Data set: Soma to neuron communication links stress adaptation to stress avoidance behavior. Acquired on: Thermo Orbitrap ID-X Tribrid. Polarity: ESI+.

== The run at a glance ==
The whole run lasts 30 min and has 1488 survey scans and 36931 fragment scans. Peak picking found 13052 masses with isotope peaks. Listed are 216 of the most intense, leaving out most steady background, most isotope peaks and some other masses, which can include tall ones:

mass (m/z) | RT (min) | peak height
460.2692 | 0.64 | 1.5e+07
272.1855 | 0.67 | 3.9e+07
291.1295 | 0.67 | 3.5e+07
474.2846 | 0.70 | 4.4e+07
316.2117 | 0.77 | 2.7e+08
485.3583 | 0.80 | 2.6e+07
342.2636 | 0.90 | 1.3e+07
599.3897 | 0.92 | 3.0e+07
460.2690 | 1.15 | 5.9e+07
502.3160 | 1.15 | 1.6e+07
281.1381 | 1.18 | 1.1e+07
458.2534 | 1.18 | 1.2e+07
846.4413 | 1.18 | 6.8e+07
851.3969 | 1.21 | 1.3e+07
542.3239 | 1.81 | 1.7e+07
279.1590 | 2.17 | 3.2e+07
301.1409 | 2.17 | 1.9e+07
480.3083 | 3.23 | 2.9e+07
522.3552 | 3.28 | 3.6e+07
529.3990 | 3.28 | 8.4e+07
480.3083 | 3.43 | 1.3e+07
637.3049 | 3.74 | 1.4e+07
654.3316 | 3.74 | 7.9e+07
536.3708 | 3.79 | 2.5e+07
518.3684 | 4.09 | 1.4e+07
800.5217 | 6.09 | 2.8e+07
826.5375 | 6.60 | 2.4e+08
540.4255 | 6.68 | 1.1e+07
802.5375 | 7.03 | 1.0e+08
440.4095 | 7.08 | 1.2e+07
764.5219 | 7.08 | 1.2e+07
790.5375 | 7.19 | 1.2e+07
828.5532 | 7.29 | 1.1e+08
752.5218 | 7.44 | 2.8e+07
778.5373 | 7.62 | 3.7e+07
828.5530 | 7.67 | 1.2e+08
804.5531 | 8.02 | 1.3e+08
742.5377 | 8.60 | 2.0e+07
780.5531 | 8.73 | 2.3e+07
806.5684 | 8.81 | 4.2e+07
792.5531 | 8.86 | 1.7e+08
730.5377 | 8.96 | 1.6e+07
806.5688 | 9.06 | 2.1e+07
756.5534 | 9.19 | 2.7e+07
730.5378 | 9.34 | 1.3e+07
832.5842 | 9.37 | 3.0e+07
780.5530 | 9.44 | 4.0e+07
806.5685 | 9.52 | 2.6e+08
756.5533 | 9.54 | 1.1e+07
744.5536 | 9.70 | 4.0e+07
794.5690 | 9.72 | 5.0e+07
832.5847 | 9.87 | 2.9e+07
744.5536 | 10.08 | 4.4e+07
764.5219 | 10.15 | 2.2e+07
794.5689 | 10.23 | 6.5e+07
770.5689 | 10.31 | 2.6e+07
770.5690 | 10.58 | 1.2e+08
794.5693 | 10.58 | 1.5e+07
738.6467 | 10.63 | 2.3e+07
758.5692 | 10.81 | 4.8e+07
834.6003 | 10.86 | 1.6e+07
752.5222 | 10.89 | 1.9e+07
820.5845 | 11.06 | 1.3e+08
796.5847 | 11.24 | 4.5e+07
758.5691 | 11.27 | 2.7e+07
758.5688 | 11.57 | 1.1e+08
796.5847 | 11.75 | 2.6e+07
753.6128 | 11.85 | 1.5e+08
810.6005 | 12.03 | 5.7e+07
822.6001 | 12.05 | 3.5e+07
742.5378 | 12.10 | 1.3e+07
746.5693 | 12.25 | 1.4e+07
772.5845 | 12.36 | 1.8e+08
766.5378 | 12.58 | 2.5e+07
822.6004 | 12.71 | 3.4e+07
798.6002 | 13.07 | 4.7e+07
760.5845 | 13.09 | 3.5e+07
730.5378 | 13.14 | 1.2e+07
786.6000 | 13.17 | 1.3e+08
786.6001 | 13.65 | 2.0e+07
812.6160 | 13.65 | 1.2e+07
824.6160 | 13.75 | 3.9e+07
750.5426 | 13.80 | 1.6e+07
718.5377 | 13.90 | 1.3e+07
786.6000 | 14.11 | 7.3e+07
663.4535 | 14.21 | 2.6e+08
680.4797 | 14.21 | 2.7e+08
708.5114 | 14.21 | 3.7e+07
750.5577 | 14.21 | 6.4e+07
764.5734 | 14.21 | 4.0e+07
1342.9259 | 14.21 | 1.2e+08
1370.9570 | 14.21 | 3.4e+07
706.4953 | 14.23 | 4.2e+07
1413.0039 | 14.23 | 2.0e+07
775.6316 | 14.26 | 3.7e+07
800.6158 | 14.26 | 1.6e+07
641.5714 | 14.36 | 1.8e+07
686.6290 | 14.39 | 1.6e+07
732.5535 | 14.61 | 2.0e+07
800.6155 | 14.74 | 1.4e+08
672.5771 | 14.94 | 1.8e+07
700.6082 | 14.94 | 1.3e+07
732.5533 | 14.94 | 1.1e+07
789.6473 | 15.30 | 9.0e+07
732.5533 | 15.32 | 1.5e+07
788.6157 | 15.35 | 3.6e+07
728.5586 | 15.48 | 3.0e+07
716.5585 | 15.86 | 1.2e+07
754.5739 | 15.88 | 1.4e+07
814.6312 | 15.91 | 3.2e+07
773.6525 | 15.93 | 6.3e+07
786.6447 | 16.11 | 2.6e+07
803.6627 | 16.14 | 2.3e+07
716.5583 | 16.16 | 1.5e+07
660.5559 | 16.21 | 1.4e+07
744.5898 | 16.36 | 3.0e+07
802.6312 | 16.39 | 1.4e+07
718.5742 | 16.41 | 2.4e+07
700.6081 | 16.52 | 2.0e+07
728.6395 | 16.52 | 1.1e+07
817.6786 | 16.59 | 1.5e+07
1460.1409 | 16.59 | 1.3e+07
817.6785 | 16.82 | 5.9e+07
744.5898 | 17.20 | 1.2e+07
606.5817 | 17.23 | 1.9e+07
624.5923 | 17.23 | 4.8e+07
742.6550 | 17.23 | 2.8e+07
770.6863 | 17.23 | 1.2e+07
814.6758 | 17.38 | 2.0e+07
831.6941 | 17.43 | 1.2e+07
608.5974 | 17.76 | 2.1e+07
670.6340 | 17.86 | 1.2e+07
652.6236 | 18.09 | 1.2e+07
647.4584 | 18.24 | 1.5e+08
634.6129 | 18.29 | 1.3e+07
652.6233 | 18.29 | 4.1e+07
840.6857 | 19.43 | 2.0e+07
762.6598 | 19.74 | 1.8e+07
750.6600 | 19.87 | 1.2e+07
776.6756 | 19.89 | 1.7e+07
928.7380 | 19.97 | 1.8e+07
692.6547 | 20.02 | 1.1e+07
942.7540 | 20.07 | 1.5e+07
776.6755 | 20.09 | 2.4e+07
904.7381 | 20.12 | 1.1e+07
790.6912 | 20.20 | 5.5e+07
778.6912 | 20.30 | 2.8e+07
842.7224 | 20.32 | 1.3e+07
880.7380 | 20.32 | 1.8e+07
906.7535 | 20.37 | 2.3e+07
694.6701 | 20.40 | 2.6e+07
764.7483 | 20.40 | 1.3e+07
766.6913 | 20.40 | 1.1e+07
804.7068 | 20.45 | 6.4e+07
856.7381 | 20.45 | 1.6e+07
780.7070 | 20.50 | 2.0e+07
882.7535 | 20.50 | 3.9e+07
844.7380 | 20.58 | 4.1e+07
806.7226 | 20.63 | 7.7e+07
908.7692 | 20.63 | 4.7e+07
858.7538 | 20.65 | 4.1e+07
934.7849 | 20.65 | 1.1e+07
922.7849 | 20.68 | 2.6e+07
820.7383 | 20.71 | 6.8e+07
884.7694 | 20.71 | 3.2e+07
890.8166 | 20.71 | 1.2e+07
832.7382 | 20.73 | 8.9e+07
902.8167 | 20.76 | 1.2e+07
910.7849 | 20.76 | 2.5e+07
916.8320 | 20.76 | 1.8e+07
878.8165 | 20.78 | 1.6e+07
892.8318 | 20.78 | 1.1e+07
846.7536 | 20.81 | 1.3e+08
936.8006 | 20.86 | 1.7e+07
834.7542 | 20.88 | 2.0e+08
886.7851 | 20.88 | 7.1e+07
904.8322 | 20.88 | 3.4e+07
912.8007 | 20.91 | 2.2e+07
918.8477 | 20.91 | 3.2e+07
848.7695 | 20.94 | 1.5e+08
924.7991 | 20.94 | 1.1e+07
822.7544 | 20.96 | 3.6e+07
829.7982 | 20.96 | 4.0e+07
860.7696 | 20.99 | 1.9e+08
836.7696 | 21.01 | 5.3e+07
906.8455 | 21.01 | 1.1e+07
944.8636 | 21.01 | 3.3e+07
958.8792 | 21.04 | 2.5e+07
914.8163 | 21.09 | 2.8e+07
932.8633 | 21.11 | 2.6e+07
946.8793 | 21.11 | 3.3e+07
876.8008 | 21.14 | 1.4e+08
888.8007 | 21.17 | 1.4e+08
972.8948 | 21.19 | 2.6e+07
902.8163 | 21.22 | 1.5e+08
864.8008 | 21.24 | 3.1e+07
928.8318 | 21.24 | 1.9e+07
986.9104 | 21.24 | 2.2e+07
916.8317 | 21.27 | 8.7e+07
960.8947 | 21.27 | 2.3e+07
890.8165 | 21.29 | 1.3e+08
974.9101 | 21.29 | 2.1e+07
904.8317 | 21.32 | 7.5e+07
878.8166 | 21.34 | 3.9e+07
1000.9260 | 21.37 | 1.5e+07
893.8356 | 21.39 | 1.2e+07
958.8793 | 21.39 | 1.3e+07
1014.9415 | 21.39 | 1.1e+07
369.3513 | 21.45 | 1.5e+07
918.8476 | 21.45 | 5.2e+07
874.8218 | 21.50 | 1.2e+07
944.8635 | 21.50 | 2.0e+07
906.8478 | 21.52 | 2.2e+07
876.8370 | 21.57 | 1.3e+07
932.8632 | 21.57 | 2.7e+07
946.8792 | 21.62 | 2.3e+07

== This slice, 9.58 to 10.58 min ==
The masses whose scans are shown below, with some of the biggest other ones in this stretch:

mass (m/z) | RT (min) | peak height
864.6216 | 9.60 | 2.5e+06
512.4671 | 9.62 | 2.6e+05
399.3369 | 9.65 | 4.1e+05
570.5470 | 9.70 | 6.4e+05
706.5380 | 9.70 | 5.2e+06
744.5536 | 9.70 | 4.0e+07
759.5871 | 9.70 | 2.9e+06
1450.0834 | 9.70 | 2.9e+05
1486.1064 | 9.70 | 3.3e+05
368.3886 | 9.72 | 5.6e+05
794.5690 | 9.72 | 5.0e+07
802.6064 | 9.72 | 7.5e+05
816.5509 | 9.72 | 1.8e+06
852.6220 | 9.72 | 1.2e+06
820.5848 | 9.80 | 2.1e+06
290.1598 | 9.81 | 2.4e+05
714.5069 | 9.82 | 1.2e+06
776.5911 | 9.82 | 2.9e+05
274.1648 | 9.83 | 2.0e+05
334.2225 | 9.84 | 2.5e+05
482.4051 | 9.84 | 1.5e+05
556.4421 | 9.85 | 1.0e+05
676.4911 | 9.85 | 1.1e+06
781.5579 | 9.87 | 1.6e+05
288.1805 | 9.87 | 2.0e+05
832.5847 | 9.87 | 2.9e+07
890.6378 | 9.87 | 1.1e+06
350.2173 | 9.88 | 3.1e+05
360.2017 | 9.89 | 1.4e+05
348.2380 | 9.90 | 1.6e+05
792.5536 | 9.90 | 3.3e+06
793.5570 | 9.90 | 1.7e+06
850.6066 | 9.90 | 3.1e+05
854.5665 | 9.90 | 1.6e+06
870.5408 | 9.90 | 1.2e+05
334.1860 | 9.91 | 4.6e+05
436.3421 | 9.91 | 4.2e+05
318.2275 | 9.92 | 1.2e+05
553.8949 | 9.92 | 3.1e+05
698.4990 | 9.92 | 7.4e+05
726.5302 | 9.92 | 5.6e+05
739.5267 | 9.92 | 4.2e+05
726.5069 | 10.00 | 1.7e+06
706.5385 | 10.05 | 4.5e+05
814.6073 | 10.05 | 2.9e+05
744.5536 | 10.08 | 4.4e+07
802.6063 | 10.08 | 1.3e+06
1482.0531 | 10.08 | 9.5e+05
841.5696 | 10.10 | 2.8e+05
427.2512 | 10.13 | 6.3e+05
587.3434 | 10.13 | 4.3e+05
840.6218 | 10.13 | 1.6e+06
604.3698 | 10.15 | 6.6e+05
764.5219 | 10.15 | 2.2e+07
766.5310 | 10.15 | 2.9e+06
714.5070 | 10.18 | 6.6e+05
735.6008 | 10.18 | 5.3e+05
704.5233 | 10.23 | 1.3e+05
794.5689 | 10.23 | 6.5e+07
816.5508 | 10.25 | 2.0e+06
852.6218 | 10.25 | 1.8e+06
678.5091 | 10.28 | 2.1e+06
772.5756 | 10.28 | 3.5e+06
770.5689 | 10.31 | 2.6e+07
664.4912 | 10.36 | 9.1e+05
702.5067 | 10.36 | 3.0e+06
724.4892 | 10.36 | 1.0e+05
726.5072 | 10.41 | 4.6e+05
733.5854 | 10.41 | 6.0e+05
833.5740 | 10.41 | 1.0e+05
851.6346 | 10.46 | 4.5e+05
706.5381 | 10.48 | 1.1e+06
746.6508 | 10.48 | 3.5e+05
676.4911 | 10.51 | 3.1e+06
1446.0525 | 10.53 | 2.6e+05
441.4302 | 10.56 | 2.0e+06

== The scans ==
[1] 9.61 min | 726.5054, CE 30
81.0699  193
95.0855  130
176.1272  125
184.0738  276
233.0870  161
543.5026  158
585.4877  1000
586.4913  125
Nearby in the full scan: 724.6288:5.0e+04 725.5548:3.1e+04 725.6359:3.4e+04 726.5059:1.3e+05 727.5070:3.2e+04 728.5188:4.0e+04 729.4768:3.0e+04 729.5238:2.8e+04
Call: Composition C40H73NO8P+; not identified further. Confidence 1.00.
Annotated peaks:
  81.0699 C6H9+
  95.0855 C7H11+
  176.1272 C8H18NO3+
  184.0738 C5H15NO4P+
  585.4877 C38H65O4+

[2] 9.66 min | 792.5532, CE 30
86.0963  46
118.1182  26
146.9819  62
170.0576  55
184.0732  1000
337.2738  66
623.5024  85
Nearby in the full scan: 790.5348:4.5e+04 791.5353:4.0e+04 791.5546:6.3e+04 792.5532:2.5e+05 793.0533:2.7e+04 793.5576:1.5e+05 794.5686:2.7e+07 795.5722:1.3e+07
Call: Tentative composition C45H79NO8P+.
Annotated peaks:
  86.0963 C5H12N+
  170.0576 C4H13NO4P+
  184.0732 C5H15NO4P+
  337.2738 C21H37O3+
  623.5024 C41H67O4+

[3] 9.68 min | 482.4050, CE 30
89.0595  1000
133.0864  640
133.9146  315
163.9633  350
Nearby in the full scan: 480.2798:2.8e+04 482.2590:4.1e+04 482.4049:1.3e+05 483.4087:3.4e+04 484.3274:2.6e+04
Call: C25H56NO7+; most likely C25H52O7 as [M+NH4]+. No structure assigned. Confidence 0.89. Class: Organooxygen compounds. A better scan would help confirm this.
Ranked candidates for C25H52O7 [M+NH4]+:
  CCCCCCCCCCCCCOCCOCCOCCOCCOCCOCCO (34%)
  something else (66%)

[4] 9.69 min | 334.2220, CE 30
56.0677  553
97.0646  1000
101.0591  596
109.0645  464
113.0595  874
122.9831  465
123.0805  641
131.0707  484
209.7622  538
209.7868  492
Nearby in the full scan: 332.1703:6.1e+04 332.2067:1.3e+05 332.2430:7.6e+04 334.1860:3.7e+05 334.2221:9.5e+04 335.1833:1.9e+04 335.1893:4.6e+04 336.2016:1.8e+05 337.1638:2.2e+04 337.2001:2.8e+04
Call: Composition C16H32NO6+; not identified further. A better scan would help confirm this. Confidence 0.93. The spectrum may be mixed.
Annotated peaks:
  97.0646 C6H9O+
  101.0591 C5H9O2+
  109.0645 C7H9O+
  113.0595 C6H9O2+
  123.0805 C8H11O+
  131.0707 C6H11O3+

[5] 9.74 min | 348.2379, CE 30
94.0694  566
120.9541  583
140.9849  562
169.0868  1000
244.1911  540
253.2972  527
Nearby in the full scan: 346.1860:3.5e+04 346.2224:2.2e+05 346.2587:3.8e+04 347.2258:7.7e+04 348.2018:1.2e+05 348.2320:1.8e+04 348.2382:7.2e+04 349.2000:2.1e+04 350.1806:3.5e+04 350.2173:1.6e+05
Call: Tentative composition C17H34NO6+. Another ion of the same compound would help confirm this. Some main peaks are unassigned, so the spectrum may be mixed. The spectrum may be mixed.

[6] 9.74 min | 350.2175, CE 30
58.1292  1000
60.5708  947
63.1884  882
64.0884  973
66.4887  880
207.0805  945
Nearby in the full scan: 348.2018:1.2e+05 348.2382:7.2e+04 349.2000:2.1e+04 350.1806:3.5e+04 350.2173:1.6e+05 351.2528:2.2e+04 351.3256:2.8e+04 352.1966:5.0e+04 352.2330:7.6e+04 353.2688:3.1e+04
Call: Tentative composition C16H32NO7+. Another ion of the same compound would help confirm this. Some main peaks are unassigned, so the spectrum may be mixed.

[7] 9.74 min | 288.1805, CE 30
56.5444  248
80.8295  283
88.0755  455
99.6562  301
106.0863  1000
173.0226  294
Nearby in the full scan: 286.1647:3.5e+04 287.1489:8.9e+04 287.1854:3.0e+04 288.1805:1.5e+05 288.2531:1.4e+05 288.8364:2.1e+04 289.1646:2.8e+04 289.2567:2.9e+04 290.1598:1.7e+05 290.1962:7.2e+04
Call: Composition C14H26NO5+; not identified further. Confidence 0.93. The spectrum may be mixed.
Annotated peaks:
  88.0755 C4H10NO+
  106.0863 C4H12NO2+

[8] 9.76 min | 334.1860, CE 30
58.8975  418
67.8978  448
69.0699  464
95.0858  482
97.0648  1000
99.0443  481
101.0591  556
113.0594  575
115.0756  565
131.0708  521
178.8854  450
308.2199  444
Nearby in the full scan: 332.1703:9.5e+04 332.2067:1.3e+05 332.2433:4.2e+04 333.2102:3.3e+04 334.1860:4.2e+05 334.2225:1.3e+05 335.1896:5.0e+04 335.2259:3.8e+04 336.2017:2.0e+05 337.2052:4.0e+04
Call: Composition C15H28NO7+; not identified further. A better scan would help confirm this. Confidence 0.91.
Annotated peaks:
  69.0699 C5H9+
  95.0858 C7H11+
  97.0648 C6H9O+
  99.0443 C5H7O2+
  101.0591 C5H9O2+
  113.0594 C6H9O2+
  115.0756 C6H11O2+
  131.0708 C6H11O3+

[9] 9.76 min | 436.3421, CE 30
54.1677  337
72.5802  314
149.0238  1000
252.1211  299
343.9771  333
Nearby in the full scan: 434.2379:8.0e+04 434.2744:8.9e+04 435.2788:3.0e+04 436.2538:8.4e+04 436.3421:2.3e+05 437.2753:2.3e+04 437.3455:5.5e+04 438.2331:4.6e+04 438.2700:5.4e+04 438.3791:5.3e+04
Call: Composition C26H46NO4+; not identified further. A better scan would help confirm this.

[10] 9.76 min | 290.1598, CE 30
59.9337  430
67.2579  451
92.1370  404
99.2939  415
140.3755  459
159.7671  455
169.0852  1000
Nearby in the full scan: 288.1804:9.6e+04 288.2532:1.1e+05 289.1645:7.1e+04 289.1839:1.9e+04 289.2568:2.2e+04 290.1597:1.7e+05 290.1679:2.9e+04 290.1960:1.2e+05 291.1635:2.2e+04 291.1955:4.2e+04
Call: Composition C13H24NO6+; not identified further. A better scan would help confirm this. Some main peaks are unassigned, so the spectrum may be mixed.

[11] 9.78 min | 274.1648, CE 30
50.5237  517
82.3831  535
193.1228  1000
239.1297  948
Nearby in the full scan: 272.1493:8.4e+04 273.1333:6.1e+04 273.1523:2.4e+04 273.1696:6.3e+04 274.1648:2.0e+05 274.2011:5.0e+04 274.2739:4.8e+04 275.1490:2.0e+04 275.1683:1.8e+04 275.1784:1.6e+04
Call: Composition C13H24NO5+; not identified further. A better scan would help confirm this.

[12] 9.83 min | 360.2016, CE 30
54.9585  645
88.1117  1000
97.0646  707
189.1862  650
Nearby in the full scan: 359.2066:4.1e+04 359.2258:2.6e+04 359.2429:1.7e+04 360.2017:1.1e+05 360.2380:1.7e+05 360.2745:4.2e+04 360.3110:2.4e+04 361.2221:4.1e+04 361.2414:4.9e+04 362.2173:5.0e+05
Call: Tentative composition C17H30NO7+. Another ion of the same compound would help confirm this. Confidence 0.62. The spectrum may be mixed.
Annotated peaks:
  88.1117 C5H14N+
  97.0646 C6H9O+

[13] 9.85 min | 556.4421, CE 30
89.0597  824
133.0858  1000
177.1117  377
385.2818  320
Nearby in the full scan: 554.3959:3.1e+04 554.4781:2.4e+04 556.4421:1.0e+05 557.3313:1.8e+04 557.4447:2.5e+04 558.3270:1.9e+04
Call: Tentatively Octaethylene glycol monododecyl ether, CCCCCCCCCCCCOCCOCCOCCOCCOCCOCCOCCOCCO or a related isomer (C28H58O9, [M+NH4]+). Confidence 0.51.
Annotated peaks:
  89.0597 C4H9O2+
  133.0858 C6H13O3+
  177.1117 C8H17O4+
Ranked candidates for C28H58O9 [M+NH4]+:
  Octaethylene glycol monododecyl ether, CCCCCCCCCCCCOCCOCCOCCOCCOCCOCCOCCOCCO (33%)
  CCCCCCOCCOCCOCCOCCOCCOCCOCCOCCOCCCCCC (3%)
  something else (64%)

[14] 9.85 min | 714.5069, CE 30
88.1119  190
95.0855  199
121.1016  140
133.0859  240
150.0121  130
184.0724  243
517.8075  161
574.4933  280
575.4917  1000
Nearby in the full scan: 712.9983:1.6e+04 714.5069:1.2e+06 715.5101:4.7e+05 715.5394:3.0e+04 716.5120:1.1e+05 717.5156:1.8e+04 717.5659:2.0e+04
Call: Composition C39H73NO8P+; not identified further. A better scan would help confirm this. Confidence 0.98.
Annotated peaks:
  88.1119 C5H14N+
  95.0855 C7H11+
  121.1016 C9H13+
  184.0724 C5H15NO4P+
  574.4933 C33H69NO4P+

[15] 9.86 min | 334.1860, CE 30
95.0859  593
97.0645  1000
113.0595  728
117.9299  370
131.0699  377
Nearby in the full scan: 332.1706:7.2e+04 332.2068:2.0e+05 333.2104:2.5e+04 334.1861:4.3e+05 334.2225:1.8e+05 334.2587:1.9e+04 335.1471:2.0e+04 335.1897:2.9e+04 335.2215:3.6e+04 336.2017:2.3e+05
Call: C15H28NO7+; most likely C15H24O7 as [M+NH4]+. No structure assigned. A better scan would help confirm this. Confidence 0.75.
Annotated peaks:
  95.0859 C7H11+
  97.0645 C6H9O+
  113.0595 C6H9O2+
  131.0699 C6H11O3+

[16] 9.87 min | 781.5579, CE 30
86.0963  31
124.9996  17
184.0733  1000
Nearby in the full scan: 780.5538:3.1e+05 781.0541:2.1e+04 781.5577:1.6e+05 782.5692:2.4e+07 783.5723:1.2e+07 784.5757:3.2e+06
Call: Likely the lipid PC 36:5 (C44H78NO8P, [M+H]+). What was isolated is the M+1 isotope of that ion. Confidence 0.80.

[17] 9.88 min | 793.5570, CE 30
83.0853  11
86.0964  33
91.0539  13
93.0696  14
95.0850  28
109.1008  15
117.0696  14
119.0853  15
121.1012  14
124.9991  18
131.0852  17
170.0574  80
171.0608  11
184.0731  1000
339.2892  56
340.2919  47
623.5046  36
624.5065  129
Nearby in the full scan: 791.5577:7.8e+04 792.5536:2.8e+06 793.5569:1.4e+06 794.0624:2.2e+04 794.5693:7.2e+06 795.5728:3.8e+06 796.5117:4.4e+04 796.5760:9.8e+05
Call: Tentatively PE-NMe2(18:2(9Z,12Z)/20:4(8Z,11Z,14Z,17Z)), CCC=CCC=CCC=CCC=CCCCCCCC(=O)OC(COC(=O)CCCCCCCC=CCC=CCCCCC)COP(=O)(O)OCCN(C)C or a related isomer (C45H78NO8P, [M+H]+). Confidence 0.52. Class: Glycerophospholipids. What was isolated is the M+1 isotope of that ion.

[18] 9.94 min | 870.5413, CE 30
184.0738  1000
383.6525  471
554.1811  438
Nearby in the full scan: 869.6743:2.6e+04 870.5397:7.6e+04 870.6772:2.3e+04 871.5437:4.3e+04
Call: [M+K]+ of PC 40:7, C48H82NO8P. Another ion of the same compound would help confirm this. Confidence 0.91.

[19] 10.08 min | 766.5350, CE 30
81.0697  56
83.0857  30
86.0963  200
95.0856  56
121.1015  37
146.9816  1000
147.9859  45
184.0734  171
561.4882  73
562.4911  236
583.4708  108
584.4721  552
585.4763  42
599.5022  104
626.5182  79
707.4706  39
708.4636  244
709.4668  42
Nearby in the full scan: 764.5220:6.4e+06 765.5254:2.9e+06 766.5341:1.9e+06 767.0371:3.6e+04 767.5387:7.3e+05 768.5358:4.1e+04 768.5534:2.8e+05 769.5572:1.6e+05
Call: C41H78NNaO8P+; most likely C41H78NO8P as [M+Na]+. No structure assigned. Confidence 0.92. Class: Glycerophospholipids. A better scan would help confirm this.
Annotated peaks:
  81.0697 C6H9+
  86.0963 C5H12N+
  95.0856 C7H11+
  146.9816 C2H5NaO4P+
  561.4882 C36H65O4+
  583.4708 C38H63O4+
  599.5022 C39H67O4+

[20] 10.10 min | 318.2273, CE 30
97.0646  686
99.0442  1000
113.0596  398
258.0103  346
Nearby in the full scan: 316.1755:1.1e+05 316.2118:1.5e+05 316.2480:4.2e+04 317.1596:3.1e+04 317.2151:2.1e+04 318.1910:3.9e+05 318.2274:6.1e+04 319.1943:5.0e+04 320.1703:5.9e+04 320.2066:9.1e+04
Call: Composition C16H32NO5+; not identified further. Confidence 0.94.
Annotated peaks:
  97.0646 C6H9O+
  99.0442 C5H7O2+
  113.0596 C6H9O2+

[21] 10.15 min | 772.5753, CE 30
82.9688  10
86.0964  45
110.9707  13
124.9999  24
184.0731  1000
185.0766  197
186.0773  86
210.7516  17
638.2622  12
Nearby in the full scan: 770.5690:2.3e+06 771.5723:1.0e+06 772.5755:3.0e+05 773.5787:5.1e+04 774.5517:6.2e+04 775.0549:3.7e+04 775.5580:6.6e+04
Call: Tentative composition C43H81NO8P+.

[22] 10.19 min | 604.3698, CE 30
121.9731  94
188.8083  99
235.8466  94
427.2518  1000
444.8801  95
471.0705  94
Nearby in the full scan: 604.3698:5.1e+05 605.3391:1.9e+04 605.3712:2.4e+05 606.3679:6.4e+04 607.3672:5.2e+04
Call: Formula candidates: C30H54NO11+ 0.11.

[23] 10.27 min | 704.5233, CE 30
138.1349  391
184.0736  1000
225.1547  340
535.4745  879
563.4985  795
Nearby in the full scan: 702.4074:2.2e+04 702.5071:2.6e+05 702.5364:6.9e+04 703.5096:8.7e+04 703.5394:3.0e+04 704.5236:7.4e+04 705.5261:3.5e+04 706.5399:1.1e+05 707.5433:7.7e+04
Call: The ion is best explained as C38H75NO8P+.
Annotated peaks:
  184.0736 C5H15NO4P+
  535.4745 C37H61NO+•

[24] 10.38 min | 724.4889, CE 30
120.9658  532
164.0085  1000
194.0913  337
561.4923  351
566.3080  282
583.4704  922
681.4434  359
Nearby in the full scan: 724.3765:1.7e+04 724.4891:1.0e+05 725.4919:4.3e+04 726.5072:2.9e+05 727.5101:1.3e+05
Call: C38H72NNaO8P+; most likely C38H72NO8P as [M+Na]+. No structure assigned. Confidence 0.94. Class: Glycerophospholipids.
Annotated peaks:
  164.0085 C2H8NNaO4P+
  681.4434 C36H67NaO8P+

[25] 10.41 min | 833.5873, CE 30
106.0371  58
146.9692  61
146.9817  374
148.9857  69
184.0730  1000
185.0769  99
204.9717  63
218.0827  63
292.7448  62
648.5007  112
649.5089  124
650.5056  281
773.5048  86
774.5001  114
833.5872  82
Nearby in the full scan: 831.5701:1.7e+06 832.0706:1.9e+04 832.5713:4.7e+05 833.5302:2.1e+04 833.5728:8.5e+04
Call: Likely the lipid PC 40:7 (C48H82NO8P, [M+H]+). What was isolated is the M+1 isotope of that ion. Confidence 0.79.

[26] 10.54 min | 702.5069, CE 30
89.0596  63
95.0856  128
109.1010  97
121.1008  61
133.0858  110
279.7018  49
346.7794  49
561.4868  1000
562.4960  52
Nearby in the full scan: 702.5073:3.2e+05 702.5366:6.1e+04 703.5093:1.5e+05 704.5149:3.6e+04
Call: Appears at about the same time as scan 24, and the two masses fit one molecule, C38H72NO8P, as [M+Na]+ there and [M+H]+ here. phosphatidylethanolamine; PE 33:2; C38H72NO8P; [M+H]+.
Annotated peaks:
  95.0856 C7H11+
  109.1010 C8H13+
  121.1008 C9H13+
  561.4868 C36H65O4+
  562.4960 C32H69NO4P+

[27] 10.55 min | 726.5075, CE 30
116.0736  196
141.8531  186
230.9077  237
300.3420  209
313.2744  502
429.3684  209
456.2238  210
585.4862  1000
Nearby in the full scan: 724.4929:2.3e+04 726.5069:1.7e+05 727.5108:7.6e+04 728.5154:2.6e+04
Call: PE 35:4, C40H72NO8P, [M+H]+; phosphatidylethanolamine by its class-specific fragments.
Annotated peaks:
  585.4862 C38H65O4+

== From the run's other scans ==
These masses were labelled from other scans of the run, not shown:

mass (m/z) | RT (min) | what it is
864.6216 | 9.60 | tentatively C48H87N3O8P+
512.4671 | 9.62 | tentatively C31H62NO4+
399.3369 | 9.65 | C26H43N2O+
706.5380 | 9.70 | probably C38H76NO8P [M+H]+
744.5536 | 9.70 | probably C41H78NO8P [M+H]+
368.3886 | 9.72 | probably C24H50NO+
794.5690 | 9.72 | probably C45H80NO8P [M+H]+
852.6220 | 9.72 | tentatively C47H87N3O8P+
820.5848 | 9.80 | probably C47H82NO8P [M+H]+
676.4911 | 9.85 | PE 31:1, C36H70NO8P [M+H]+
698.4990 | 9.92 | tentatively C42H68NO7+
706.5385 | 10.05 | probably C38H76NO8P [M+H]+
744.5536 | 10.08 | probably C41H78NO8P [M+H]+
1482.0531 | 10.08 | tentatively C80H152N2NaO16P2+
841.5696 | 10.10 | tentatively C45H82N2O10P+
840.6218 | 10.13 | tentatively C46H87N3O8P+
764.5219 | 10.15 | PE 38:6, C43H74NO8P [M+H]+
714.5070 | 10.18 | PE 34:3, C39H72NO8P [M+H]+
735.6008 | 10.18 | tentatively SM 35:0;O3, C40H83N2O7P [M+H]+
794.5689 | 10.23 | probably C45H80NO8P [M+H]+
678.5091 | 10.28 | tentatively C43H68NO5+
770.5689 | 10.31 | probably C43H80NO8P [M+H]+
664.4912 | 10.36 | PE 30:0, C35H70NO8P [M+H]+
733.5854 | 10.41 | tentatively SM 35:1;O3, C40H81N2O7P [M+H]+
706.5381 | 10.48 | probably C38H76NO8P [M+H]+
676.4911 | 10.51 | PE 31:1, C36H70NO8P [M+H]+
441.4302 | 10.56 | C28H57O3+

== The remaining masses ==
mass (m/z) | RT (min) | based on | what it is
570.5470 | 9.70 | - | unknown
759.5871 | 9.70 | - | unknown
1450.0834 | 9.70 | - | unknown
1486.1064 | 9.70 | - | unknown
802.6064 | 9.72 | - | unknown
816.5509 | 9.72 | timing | probably [M+Na]+ of the molecule that gives 794.5690 (C45H80NO8P)
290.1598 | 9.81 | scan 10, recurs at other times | probably C13H24NO6+ (the spectrum may be mixed) (perhaps background, or a peak's tail)
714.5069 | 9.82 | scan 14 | probably C39H73NO8P+
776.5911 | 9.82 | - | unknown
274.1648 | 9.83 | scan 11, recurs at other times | probably C13H24NO5+ (perhaps background, or a peak's tail)
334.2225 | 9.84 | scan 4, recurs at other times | probably C16H32NO6+ (the spectrum may be mixed) (perhaps background, or a peak's tail)
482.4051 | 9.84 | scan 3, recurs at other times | probably C25H52O7 [M+NH4]+ (perhaps background, or a peak's tail)
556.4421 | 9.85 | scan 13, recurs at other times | tentatively Octaethylene glycol monododecyl ether or an isomer, C28H58O9 [M+NH4]+, usually a lab contaminant (perhaps background, or a peak's tail)
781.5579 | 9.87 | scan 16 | perhaps an isotope peak of C44H79NO8P+
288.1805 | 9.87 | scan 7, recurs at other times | C14H26NO5+ (the spectrum may be mixed) (perhaps background, or a peak's tail)
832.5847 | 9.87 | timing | probably [M+H]+ of the molecule that gives 870.5408 (likely PC 40:7)
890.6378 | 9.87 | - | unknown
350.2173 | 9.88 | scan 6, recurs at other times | tentatively C16H32NO7+ (the spectrum may be mixed) (perhaps background, or a peak's tail)
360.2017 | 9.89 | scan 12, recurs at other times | tentatively C17H30NO7+ (the spectrum may be mixed) (perhaps background, or a peak's tail)
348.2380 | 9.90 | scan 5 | tentatively C17H34NO6+ (the spectrum may be mixed)
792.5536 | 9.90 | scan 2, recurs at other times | tentatively C45H79NO8P+ (perhaps background, or a peak's tail)
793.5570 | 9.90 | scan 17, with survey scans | probably an isotope peak of 792.5536
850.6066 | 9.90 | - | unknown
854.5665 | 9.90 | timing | probably [M+Na]+ of the molecule that gives 870.5408 (likely PC 40:7)
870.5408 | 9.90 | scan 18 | likely PC 40:7, C48H82NO8P [M+K]+
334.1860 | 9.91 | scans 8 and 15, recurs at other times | probably C15H24O7 [M+NH4]+ (perhaps background, or a peak's tail)
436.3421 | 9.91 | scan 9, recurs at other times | probably C26H46NO4+ (perhaps background, or a peak's tail)
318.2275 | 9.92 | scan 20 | C16H32NO5+
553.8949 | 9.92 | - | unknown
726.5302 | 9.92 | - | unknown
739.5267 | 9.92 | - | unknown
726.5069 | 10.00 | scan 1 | C40H73NO8P+
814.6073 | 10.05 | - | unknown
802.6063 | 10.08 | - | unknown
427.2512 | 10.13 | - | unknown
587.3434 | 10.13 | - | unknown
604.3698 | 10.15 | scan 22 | unknown
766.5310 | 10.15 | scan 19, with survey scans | probably an isotope peak of 764.5219, and not the ion that its scan alone suggests
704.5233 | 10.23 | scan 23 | C38H75NO8P+
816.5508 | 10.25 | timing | probably [M+Na]+ of the molecule that gives 794.5689 (C45H80NO8P)
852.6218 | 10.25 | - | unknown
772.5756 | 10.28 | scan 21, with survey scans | probably an isotope peak of 770.5689
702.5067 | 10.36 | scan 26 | PE 33:2, C38H72NO8P [M+H]+
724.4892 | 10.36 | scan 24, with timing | probably [M+Na]+ of the molecule that gives 702.5067 (PE 33:2)
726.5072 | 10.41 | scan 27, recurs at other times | PE 35:4, C40H72NO8P [M+H]+ (perhaps background, or a peak's tail)
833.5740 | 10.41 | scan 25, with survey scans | probably an isotope peak of 830.5665
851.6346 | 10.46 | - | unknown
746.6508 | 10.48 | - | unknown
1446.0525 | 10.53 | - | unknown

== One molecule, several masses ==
- At 9.72 min, 2 masses probably come from one molecule, C45H80NO8P: 794.5690 [M+H]+ and 816.5509 [M+Na]+.
- At 9.90 min, 3 masses probably come from one molecule, likely PC 40:7 (C48H82NO8P): 870.5408 [M+K]+, 832.5847 [M+H]+ and 854.5665 [M+Na]+.
- At 10.23 min, 2 masses probably come from one molecule, C45H80NO8P: 794.5689 [M+H]+ and 816.5508 [M+Na]+.
- At 10.36 min, 2 masses probably come from one molecule, PE 33:2 (C38H72NO8P): 702.5067 [M+H]+ and 724.4892 [M+Na]+.